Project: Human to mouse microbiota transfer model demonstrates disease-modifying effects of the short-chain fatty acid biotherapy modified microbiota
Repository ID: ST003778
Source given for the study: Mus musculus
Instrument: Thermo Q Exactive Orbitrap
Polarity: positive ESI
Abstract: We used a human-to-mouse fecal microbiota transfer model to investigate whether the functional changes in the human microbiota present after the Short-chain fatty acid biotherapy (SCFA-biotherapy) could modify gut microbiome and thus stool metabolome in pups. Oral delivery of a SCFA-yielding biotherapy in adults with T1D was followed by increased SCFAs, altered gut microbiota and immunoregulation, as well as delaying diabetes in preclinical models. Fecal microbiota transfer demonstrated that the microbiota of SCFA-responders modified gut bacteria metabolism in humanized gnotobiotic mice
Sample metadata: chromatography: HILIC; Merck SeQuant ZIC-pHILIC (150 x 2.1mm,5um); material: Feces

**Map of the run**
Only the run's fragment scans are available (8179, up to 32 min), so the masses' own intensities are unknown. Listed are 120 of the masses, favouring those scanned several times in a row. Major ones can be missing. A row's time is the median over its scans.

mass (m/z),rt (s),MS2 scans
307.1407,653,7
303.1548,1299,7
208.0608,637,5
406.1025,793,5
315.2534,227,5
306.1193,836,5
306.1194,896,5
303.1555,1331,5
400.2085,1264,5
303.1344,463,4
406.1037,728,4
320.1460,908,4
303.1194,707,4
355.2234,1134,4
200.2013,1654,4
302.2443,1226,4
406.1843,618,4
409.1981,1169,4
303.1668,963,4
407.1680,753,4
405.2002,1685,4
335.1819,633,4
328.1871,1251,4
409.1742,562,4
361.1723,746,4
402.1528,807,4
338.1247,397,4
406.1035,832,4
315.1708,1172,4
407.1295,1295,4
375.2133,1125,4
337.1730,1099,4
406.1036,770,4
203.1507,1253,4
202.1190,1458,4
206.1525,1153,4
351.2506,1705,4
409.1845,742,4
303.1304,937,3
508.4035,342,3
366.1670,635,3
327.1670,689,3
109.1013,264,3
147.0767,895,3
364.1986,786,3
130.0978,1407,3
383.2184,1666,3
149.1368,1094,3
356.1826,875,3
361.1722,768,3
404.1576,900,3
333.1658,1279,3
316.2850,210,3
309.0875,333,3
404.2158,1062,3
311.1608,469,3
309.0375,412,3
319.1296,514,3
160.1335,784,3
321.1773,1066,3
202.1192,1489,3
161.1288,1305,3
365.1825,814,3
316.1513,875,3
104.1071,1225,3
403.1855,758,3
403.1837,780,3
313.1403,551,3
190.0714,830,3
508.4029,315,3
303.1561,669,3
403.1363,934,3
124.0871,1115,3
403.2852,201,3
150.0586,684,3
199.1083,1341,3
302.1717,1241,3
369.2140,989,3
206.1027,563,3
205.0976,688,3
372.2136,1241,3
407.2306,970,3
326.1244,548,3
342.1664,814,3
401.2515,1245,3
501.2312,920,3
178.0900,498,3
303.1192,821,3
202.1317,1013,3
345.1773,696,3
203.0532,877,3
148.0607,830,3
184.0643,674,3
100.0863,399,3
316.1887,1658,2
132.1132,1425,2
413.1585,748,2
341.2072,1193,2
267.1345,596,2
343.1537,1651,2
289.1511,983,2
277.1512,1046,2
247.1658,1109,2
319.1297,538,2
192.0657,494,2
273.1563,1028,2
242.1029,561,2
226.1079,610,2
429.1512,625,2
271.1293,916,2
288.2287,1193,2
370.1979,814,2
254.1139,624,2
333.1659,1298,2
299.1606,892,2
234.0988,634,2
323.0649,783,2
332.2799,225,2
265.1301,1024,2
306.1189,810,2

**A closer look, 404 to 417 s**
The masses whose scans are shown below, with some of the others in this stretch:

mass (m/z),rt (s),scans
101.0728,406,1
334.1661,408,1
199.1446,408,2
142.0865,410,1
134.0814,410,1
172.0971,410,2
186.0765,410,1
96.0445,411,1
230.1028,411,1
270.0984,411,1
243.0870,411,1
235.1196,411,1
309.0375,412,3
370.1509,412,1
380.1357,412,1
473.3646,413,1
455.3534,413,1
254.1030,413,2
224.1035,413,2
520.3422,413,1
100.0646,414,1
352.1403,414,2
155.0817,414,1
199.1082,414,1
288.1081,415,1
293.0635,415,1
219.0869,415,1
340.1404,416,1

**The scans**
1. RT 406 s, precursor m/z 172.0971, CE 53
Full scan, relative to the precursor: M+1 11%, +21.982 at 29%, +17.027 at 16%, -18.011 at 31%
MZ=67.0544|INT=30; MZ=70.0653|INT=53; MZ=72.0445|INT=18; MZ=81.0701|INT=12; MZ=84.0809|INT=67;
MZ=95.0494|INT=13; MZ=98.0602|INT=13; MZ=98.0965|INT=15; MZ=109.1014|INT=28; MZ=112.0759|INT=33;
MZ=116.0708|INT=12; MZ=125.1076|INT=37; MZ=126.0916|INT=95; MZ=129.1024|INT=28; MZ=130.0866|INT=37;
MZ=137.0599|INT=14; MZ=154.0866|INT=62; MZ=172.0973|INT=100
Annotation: Ion C8H14NO3+, likely [M+H]+ of C8H13NO3; structure open. (p = 0.84).
Peak formulas, by exact mass: 67.0544 C5H7+ | 70.0653 C4H8N+ | 72.0445 C3H6NO+ | 81.0701 C6H9+ | 84.0809 C5H10N+ | 95.0494 C6H7O+ | 98.0602 C5H8NO+ | 98.0965 C6H12N+ | 112.0759 C6H10NO+ | 116.0708 C5H10NO2+ | 126.0916 C7H12NO+ | 130.0866 C6H12NO2+ | 137.0599 C8H9O2+ | 154.0866 C8H12NO2+ | 172.0973 C8H14NO3+ precursor

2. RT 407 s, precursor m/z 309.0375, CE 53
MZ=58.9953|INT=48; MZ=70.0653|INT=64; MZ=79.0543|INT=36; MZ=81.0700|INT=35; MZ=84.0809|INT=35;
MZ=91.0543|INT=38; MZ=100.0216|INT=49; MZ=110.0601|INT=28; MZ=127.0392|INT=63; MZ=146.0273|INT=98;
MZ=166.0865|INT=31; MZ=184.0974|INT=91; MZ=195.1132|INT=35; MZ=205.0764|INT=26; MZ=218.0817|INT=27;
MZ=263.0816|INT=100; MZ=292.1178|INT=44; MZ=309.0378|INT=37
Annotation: Small ions: 127.0392 C6H7O3+, 110.0601 C6H8NO+, 91.0543 C7H7+, 84.0809 C5H10N+, 81.0700 C6H9+, 79.0543 C6H7+, 70.0653 C4H8N+. Often a marker: 91.0543 (benzyl or tropylium), 84.0809 (lysine or pipecolate immonium), 70.0653 (proline immonium); isomers are possible.

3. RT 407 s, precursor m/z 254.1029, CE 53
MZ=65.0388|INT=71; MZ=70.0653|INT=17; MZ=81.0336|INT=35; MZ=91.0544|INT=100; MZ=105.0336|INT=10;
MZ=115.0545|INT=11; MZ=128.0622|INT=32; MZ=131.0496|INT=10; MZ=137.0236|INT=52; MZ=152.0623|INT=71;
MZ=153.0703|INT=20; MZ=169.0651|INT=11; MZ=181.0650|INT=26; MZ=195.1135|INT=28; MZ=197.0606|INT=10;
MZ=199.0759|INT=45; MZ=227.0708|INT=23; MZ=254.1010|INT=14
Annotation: Ion formula probably C12H16NO5+. The call may need more than this one scan. (p = 0.73) The spectrum may be mixed.
Peak formulas, by exact mass: 65.0388 C5H5+ | 70.0653 C4H8N+ | 81.0336 C5H5O+ | 91.0544 C7H7+ | 105.0336 C7H5O+ | 115.0545 C9H7+ | 128.0622 C10H8+• | 131.0496 C9H7O+ | 137.0236 C7H5O3+ | 254.1010 C12H16NO5+ precursor

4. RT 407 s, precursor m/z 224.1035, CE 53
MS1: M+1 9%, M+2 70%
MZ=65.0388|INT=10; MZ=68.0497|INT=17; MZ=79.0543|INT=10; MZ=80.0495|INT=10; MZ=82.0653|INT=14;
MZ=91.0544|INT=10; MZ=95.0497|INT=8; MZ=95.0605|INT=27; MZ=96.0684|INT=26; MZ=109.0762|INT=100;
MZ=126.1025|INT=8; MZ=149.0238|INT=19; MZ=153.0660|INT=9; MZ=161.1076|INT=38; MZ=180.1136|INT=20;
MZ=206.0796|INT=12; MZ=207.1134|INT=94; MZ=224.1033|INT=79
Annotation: Tentatively C=CC(=O)NC(Cc1cncn1C)C(=O)O (C10H13N3O3, [M+H]+). (p = 0.66).
Peak formulas, by exact mass: 65.0388 C5H5+ | 68.0497 C4H6N+ | 79.0543 C6H7+ | 80.0495 C5H6N+ | 82.0653 C5H8N+ | 91.0544 C7H7+ | 95.0497 C6H7O+ | 95.0605 C5H7N2+ | 109.0762 C6H9N2+ | 126.1025 C6H12N3+ | 149.0238 C8H5O3+ | 153.0660 C7H9N2O2+ | 180.1136 C9H14N3O+ | 224.1033 C10H14N3O3+ precursor
Ranked candidates for C10H13N3O3 [M+H]+: C=CC(=O)NC(Cc1cncn1C)C(=O)O, p=0.66 | not listed, p=0.34

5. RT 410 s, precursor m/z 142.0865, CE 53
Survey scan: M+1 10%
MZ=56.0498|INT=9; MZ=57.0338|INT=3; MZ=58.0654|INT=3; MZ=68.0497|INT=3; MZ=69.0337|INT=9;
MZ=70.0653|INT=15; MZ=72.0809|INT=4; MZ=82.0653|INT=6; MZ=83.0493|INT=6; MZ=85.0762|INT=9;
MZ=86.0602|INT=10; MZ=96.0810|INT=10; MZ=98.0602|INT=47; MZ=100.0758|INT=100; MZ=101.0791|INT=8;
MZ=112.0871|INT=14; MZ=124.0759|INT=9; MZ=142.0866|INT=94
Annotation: The ion is C7H12NO2+. (p = 0.99).
Peak formulas, by exact mass: 56.0498 C3H6N+ | 69.0337 C4H5O+ | 70.0653 C4H8N+ | 82.0653 C5H8N+ | 83.0493 C5H7O+ | 86.0602 C4H8NO+ | 96.0810 C6H10N+ | 98.0602 C5H8NO+ | 100.0758 C5H10NO+ | 124.0759 C7H10NO+ | 142.0866 C7H12NO2+ precursor

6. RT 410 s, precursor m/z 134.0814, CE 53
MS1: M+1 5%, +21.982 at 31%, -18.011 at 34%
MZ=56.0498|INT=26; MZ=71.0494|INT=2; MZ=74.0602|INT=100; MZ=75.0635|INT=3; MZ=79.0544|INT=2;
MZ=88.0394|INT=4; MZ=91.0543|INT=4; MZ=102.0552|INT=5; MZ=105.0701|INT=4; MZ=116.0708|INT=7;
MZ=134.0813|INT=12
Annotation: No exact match. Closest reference: Homoserine, NC(CCO)C(=O)O ([M+H]+ 120.0655), shifted by +14.0157 (+CH2). That gives C5H11NO3 ([M+H]+). Probably one more CH2 (methylated form or homolog); the site is not known.
Peak formulas, by exact mass: 56.0498 C3H6N+ | 74.0602 C3H8NO+ | 88.0394 C3H6NO2+ | 102.0552 C4H8NO2+ | 116.0708 C5H10NO2+ | 134.0813 C5H12NO3+ precursor

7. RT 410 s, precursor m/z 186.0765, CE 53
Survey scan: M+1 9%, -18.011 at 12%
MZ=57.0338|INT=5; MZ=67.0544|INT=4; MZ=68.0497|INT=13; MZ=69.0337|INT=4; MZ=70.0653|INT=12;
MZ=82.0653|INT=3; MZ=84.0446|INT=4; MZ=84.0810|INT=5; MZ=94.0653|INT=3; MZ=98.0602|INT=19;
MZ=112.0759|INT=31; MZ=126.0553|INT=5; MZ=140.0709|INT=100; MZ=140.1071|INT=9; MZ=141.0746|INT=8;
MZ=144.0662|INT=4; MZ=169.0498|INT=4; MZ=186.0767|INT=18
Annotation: The ion is C8H12NO4+. (p = 1.00).
Peak formulas, by exact mass: 57.0338 C3H5O+ | 67.0544 C5H7+ | 68.0497 C4H6N+ | 69.0337 C4H5O+ | 70.0653 C4H8N+ | 84.0446 C4H6NO+ | 84.0810 C5H10N+ | 98.0602 C5H8NO+ | 112.0759 C6H10NO+ | 126.0553 C6H8NO2+ | 140.0709 C7H10NO2+ | 186.0767 C8H12NO4+ precursor
Ranked candidates for C8H11NO4 [M+H]+: 1-(2-oxopropanoyl)pyrrolidine-2-carboxylic acid, CC(=O)C(=O)N1CCCC1C(=O)O, p=0.22 | not listed, p=0.78

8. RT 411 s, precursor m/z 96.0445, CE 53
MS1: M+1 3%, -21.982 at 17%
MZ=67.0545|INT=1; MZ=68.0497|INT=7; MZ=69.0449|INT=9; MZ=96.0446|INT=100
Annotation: The ion is C5H6NO+. May be an in-source fragment.

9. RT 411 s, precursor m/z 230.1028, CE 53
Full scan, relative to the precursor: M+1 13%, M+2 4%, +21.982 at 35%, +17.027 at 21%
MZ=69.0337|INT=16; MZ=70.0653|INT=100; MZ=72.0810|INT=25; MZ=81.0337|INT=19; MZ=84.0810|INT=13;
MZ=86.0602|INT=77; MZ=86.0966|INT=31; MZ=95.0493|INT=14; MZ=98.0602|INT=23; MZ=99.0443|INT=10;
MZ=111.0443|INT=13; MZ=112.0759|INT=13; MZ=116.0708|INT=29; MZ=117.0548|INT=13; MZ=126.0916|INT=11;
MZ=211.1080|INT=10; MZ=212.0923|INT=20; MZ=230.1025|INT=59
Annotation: The ion is C10H16NO5+. (p = 0.99).
Peak formulas, by exact mass: 69.0337 C4H5O+ | 70.0653 C4H8N+ | 72.0810 C4H10N+ | 81.0337 C5H5O+ | 84.0810 C5H10N+ | 86.0602 C4H8NO+ | 86.0966 C5H12N+ | 95.0493 C6H7O+ | 98.0602 C5H8NO+ | 99.0443 C5H7O2+ | 111.0443 C6H7O2+ | 112.0759 C6H10NO+ | 116.0708 C5H10NO2+ | 117.0548 C5H9O3+ | 126.0916 C7H12NO+ | 212.0923 C10H14NO4+ | 230.1025 C10H16NO5+ precursor

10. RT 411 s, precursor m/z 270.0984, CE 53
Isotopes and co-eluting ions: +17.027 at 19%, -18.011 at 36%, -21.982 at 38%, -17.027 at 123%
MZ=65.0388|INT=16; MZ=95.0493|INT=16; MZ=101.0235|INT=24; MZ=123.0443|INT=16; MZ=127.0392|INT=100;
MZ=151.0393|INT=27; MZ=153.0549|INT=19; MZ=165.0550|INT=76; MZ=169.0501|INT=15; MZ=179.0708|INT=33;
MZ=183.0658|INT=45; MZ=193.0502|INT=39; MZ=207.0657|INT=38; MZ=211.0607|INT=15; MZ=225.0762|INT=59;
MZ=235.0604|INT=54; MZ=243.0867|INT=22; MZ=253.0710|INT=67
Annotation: The ion is C12H16NO6+. Another ion of the same compound would help confirm this. (p = 0.90).
Peak formulas, by exact mass: 65.0388 C5H5+ | 95.0493 C6H7O+ | 101.0235 C4H5O3+ | 123.0443 C7H7O2+ | 127.0392 C6H7O3+ | 151.0393 C8H7O3+ | 153.0549 C8H9O3+ | 165.0550 C9H9O3+ | 169.0501 C8H9O4+ | 179.0708 C10H11O3+ | 183.0658 C9H11O4+ | 193.0502 C10H9O4+ | 207.0657 C11H11O4+ | 211.0607 C10H11O5+ | 225.0762 C11H13O5+ | 235.0604 C12H11O5+ | 243.0867 C11H15O6+ | 253.0710 C12H13O6+

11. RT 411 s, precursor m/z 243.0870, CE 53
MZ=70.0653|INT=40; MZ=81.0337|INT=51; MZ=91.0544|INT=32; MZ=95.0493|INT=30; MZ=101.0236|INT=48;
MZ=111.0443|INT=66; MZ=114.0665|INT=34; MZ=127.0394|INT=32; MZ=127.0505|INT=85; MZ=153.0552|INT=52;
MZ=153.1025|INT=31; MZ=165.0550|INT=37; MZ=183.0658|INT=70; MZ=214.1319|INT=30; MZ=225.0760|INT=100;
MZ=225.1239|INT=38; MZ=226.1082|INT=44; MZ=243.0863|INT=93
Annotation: Losses from the precursor: H2O to 225.0760, C2H4O2 to 183.0658, C5H8O4 to 111.0443, C6H10O5 to 81.0337. Small ions: 153.0552 C8H9O3+, 127.0505 C5H7N2O2+, 127.0394 C6H7O3+, 114.0665 C4H8N3O+, 111.0443 C6H7O2+, 101.0236 C4H5O3+, 95.0493 C6H7O+, 91.0544 C7H7+, 81.0337 C5H5O+, 70.0653 C4H8N+. Often a marker: 91.0544 (benzyl or tropylium), 70.0653 (proline immonium); isomers are possible. The spectrum may be mixed.

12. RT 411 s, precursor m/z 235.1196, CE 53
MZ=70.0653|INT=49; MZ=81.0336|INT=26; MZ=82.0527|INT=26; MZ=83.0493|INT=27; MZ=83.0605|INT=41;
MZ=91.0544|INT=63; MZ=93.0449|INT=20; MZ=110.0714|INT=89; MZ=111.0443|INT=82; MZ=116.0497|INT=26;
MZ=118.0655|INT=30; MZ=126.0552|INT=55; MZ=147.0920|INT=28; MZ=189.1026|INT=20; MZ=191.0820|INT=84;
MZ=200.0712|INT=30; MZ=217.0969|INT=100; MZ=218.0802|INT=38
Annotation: Small ions: 147.0920 C9H11N2+, 126.0552 C6H8NO2+, 118.0655 C8H8N+, 116.0497 C8H6N+, 110.0714 C5H8N3+, 93.0449 C5H5N2+, 91.0544 C7H7+, 83.0605 C4H7N2+, 83.0493 C5H7O+, 70.0653 C4H8N+. Often a marker: 110.0714 (histidine immonium), 91.0544 (benzyl or tropylium), 70.0653 (proline immonium); isomers are possible. The spectrum may be mixed.

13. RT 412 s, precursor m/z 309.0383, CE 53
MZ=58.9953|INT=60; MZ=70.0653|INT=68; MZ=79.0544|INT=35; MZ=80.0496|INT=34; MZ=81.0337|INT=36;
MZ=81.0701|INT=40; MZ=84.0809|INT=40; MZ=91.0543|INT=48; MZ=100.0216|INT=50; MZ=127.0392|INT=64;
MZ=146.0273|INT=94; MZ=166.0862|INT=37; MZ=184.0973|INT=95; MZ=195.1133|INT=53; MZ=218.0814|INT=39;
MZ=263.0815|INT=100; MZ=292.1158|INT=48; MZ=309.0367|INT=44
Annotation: Small ions: 127.0392 C6H7O3+, 91.0543 C7H7+, 84.0809 C5H10N+, 81.0701 C6H9+, 81.0337 C5H5O+, 80.0496 C5H6N+, 79.0544 C6H7+, 70.0653 C4H8N+. Often a marker: 91.0543 (benzyl or tropylium), 84.0809 (lysine or pipecolate immonium), 70.0653 (proline immonium); isomers are possible. The spectrum may be mixed.

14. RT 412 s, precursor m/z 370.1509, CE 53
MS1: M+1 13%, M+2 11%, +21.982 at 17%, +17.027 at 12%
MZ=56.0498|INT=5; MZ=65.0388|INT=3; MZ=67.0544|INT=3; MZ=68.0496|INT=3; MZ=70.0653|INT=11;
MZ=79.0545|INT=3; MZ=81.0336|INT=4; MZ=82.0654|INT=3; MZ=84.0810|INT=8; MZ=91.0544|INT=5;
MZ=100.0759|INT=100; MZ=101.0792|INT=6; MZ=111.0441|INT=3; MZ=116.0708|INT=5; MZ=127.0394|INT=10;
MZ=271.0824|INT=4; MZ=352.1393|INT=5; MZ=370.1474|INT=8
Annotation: Formula only (level 4): ion C17H24NO8+; adduct uncertain.
Peak formulas, by exact mass: 56.0498 C3H6N+ | 70.0653 C4H8N+ | 81.0336 C5H5O+ | 84.0810 C5H10N+ | 91.0544 C7H7+ | 100.0759 C5H10NO+ | 116.0708 C5H10NO2+ | 127.0394 C6H7O3+ | 352.1393 C17H22NO7+ | 370.1474 C17H24NO8+ precursor

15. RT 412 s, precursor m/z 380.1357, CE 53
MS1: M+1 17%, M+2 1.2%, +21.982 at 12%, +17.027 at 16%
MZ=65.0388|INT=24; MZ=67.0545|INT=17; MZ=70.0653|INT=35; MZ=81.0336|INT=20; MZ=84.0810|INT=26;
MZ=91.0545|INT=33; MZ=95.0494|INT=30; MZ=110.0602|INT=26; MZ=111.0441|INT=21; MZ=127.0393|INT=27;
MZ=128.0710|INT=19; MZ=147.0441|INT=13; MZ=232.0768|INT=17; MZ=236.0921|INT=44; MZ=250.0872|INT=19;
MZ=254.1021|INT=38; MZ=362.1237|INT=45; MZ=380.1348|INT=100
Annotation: Ion formula probably C18H22NO8+. (p = 0.50).
Peak formulas, by exact mass: 65.0388 C5H5+ | 67.0545 C5H7+ | 70.0653 C4H8N+ | 81.0336 C5H5O+ | 84.0810 C5H10N+ | 91.0545 C7H7+ | 95.0494 C6H7O+ | 110.0602 C6H8NO+ | 111.0441 C6H7O2+ | 127.0393 C6H7O3+ | 128.0710 C6H10NO2+ | 147.0441 C9H7O2+ | 232.0768 C16H10NO+ | 236.0921 C12H14NO4+ | 250.0872 C16H12NO2+ | 254.1021 C12H16NO5+ | 362.1237 C18H20NO7+ | 380.1348 C18H22NO8+ precursor

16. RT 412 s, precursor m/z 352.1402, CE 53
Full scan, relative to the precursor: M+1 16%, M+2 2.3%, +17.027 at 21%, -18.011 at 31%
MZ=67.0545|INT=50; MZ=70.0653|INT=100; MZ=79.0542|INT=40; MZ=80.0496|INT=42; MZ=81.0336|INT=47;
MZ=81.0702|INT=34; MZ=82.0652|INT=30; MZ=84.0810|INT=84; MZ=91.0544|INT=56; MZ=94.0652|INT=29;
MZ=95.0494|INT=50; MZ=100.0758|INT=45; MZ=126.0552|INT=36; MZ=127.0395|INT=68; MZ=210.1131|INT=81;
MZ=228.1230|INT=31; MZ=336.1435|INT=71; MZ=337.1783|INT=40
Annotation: Formula candidates: C17H22NO7+, score 0.83. Assuming C17H22NO7+: fragments: 228.1230 C11H18NO4+, 210.1131 C11H16NO3+, 127.0395 C6H7O3+, 95.0494 C6H7O+, 91.0544 C7H7+, 81.0702 C6H9+, 81.0336 C5H5O+, 79.0542 C6H7+, 67.0545 C5H7+.

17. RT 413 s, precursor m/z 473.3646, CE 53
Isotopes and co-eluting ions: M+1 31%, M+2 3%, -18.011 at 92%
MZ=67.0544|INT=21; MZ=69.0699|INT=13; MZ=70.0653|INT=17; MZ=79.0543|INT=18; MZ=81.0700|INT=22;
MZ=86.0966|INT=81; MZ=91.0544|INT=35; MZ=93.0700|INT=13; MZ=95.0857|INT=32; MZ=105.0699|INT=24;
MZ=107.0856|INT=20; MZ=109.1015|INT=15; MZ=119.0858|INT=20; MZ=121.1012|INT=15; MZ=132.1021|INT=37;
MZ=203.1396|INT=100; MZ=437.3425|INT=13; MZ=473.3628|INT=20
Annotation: Losses from the precursor: 2 H2O to 437.3425. Small ions: 132.1021 C6H14NO2+, 121.1012 C9H13+, 119.0858 C9H11+, 109.1015 C8H13+, 107.0856 C8H11+, 105.0699 C8H9+, 95.0857 C7H11+, 93.0700 C7H9+, 91.0544 C7H7+, 86.0966 C5H12N+, 81.0700 C6H9+, 79.0543 C6H7+, 70.0653 C4H8N+, 69.0699 C5H9+, 67.0544 C5H7+. Often a marker: 91.0544 (benzyl or tropylium), 86.0966 (leucine or isoleucine immonium), 70.0653 (proline immonium); isomers are possible.

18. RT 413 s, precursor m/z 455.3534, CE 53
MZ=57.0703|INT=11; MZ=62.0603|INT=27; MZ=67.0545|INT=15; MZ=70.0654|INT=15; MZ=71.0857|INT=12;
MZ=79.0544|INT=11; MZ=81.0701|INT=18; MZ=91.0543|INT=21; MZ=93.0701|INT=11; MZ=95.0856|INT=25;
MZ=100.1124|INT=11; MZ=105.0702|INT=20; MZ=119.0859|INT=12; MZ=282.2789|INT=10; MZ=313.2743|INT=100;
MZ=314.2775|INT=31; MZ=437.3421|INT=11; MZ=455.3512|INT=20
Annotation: Small ions: 119.0859 C9H11+, 105.0702 C8H9+, 100.1124 C6H14N+, 95.0856 C7H11+, 93.0701 C7H9+, 91.0543 C7H7+, 81.0701 C6H9+, 79.0544 C6H7+, 71.0857 C5H11+, 70.0654 C4H8N+, 67.0545 C5H7+, 62.0603 C2H8NO+, 57.0703 C4H9+. Often a marker: 91.0543 (benzyl or tropylium), 70.0654 (proline immonium); isomers are possible. The spectrum may be mixed.

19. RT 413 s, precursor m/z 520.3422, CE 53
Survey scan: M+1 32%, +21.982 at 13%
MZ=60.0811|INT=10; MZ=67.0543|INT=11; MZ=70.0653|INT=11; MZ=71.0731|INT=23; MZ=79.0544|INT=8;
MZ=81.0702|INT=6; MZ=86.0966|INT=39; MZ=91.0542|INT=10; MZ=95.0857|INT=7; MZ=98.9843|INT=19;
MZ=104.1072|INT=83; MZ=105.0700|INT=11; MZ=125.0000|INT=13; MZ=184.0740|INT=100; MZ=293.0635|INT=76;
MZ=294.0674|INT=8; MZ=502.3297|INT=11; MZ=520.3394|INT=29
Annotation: Fragments are those of a lysophosphatidylcholine. Mass fits LPC 18:2, C26H50NO7P, as [M+H]+.
Peak formulas, by exact mass: 60.0811 C3H10N+ | 67.0543 C5H7+ | 70.0653 C4H8N+ | 79.0544 C6H7+ | 81.0702 C6H9+ | 86.0966 C5H12N+ | 91.0542 C7H7+ | 95.0857 C7H11+ | 98.9843 H4O4P+ | 104.1072 C5H14NO+ | 105.0700 C8H9+ | 125.0000 C2H6O4P+ | 184.0740 C5H15NO4P+ | 502.3297 C26H49NO6P+ | 520.3394 C26H51NO7P+ precursor

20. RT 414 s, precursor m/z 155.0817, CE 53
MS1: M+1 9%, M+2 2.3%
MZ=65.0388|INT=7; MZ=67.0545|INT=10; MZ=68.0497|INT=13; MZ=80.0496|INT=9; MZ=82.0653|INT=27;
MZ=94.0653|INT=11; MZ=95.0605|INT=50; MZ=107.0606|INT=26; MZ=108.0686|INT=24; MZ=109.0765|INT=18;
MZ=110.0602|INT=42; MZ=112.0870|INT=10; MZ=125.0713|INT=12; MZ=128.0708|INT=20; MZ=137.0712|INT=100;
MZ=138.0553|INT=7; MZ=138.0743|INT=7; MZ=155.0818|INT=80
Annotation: Ion C7H11N2O2+, likely [M+H]+ of C7H10N2O2; structure open. (p = 0.95).
Peak formulas, by exact mass: 65.0388 C5H5+ | 67.0545 C5H7+ | 68.0497 C4H6N+ | 80.0496 C5H6N+ | 82.0653 C5H8N+ | 94.0653 C6H8N+ | 95.0605 C5H7N2+ | 107.0606 C6H7N2+ | 108.0686 C6H8N2+• | 109.0765 C6H9N2+ | 110.0602 C6H8NO+ | 125.0713 C6H9N2O+ | 128.0708 C6H10NO2+ | 137.0712 C7H9N2O+ | 138.0553 C7H8NO2+ | 155.0818 C7H11N2O2+ precursor

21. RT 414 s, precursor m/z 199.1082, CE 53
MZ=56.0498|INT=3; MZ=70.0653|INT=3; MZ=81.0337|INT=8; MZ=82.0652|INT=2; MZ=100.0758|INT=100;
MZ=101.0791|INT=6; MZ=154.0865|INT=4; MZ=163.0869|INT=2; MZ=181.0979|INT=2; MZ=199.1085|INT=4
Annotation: The ion is C9H15N2O3+. Another ion of the same compound would help confirm this. (p = 0.98).
Peak formulas, by exact mass: 81.0337 C5H5O+ | 100.0758 C5H10NO+ | 199.1085 C9H15N2O3+ precursor

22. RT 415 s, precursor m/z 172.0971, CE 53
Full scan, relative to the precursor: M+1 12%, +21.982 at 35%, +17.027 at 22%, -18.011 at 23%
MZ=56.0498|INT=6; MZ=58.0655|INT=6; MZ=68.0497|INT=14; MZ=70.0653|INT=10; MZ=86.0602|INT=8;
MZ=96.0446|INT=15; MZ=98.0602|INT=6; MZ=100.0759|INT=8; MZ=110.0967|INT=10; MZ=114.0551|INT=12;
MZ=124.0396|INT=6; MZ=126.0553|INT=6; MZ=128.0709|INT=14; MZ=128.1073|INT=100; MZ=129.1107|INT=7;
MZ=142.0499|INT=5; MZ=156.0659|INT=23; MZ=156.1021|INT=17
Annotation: The ion is C8H14NO3+. (p = 1.00).
Peak formulas, by exact mass: 56.0498 C3H6N+ | 58.0655 C3H8N+ | 68.0497 C4H6N+ | 70.0653 C4H8N+ | 86.0602 C4H8NO+ | 96.0446 C5H6NO+ | 98.0602 C5H8NO+ | 100.0759 C5H10NO+ | 110.0967 C7H12N+ | 114.0551 C5H8NO2+ | 124.0396 C6H6NO2+ | 126.0553 C6H8NO2+ | 128.0709 C6H10NO2+ | 128.1073 C7H14NO+ | 142.0499 C6H8NO3+ | 156.0659 C7H10NO3+

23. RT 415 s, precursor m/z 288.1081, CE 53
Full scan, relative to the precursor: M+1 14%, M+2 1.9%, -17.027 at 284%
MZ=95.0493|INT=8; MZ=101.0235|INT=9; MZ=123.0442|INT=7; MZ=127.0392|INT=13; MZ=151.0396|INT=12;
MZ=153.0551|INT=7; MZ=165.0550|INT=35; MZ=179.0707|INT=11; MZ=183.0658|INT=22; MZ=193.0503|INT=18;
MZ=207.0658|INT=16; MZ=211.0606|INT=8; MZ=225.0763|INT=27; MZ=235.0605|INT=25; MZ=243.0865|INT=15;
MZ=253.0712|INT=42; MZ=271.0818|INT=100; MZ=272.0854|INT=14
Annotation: Ion C12H18NO7+, likely [M+NH4]+ of C12H14O7; structure open. (p = 0.96).
Peak formulas, by exact mass: 95.0493 C6H7O+ | 101.0235 C4H5O3+ | 123.0442 C7H7O2+ | 127.0392 C6H7O3+ | 151.0396 C8H7O3+ | 153.0551 C8H9O3+ | 165.0550 C9H9O3+ | 179.0707 C10H11O3+ | 183.0658 C9H11O4+ | 193.0503 C10H9O4+ | 207.0658 C11H11O4+ | 211.0606 C10H11O5+ | 225.0763 C11H13O5+ | 235.0605 C12H11O5+ | 243.0865 C11H15O6+ | 253.0712 C12H13O6+ | 271.0818 C12H15O7+

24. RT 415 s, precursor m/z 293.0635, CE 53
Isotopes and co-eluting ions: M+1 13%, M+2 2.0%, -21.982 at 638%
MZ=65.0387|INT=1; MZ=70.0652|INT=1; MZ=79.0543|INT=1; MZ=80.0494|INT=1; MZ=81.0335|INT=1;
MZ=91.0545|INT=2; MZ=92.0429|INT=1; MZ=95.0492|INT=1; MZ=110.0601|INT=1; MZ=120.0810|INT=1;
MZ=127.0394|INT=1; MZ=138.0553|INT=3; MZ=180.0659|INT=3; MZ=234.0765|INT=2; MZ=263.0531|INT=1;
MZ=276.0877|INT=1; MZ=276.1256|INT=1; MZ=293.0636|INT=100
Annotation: Losses from the precursor: CH2O to 263.0531. Small ions: 138.0553 C7H8NO2+, 127.0394 C6H7O3+, 110.0601 C6H8NO+, 95.0492 C6H7O+, 91.0545 C7H7+, 81.0335 C5H5O+, 80.0494 C5H6N+, 79.0543 C6H7+, 70.0652 C4H8N+, 65.0387 C5H5+. Often a marker: 91.0545 (benzyl or tropylium), 70.0652 (proline immonium); isomers are possible.

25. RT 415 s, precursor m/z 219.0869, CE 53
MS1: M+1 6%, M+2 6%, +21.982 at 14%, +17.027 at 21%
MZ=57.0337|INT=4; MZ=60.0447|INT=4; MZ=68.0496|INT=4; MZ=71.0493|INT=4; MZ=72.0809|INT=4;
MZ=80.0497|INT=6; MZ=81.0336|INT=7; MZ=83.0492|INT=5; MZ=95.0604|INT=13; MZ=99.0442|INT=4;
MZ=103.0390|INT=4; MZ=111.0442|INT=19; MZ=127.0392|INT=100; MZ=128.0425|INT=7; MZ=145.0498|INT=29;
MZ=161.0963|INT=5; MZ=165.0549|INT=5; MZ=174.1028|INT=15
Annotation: Ion C9H15O6+, likely [M+H]+ of C9H14O6; structure open. (p = 0.75).
Peak formulas, by exact mass: 81.0336 C5H5O+ | 83.0492 C5H7O+ | 99.0442 C5H7O2+ | 103.0390 C4H7O3+ | 111.0442 C6H7O2+ | 127.0392 C6H7O3+ | 145.0498 C6H9O4+ | 165.0549 C9H9O3+

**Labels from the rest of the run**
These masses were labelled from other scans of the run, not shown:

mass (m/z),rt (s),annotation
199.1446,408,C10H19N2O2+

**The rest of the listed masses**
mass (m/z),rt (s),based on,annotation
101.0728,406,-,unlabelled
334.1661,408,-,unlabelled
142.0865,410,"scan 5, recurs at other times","C7H12NO2+ (perhaps background, or a peak's tail)"
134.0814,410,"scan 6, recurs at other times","probably C5H11NO3 [M+H]+ (perhaps background, or a peak's tail)"
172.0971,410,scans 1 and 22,probably C8H13NO3 [M+H]+
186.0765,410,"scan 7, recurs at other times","C8H12NO4+ (perhaps background, or a peak's tail)"
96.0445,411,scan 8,probably C5H6NO+
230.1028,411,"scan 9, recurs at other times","C10H16NO5+ (perhaps background, or a peak's tail)"
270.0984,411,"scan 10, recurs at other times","probably C12H16NO6+ (perhaps background, or a peak's tail)"
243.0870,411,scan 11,unlabelled
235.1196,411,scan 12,unlabelled
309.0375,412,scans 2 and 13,unlabelled
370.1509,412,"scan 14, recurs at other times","C17H24NO8+ (perhaps background, or a peak's tail)"
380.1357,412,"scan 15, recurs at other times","tentatively C18H22NO8+ (perhaps background, or a peak's tail)"
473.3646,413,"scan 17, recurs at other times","unlabelled (perhaps background, or a peak's tail)"
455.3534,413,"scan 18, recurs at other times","unlabelled (perhaps background, or a peak's tail)"
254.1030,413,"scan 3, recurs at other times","tentatively C12H16NO5+ (the spectrum may be mixed) (perhaps background, or a peak's tail)"
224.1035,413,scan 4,"tentatively C=CC(=O)NC(Cc1cncn1C)C(=O)O, C10H13N3O3 [M+H]+"
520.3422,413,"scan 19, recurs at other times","LPC 18:2, C26H50NO7P [M+H]+ (perhaps background, or a peak's tail)"
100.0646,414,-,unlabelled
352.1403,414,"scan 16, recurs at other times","unlabelled (perhaps background, or a peak's tail)"
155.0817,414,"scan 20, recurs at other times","probably C7H10N2O2 [M+H]+ (perhaps background, or a peak's tail)"
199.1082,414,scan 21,probably C9H15N2O3+
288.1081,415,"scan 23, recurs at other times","probably C12H14O7 [M+NH4]+ (perhaps background, or a peak's tail)"
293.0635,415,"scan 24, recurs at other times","unlabelled (perhaps background, or a peak's tail)"
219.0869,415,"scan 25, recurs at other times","probably C9H14O6 [M+H]+ (perhaps background, or a peak's tail)"
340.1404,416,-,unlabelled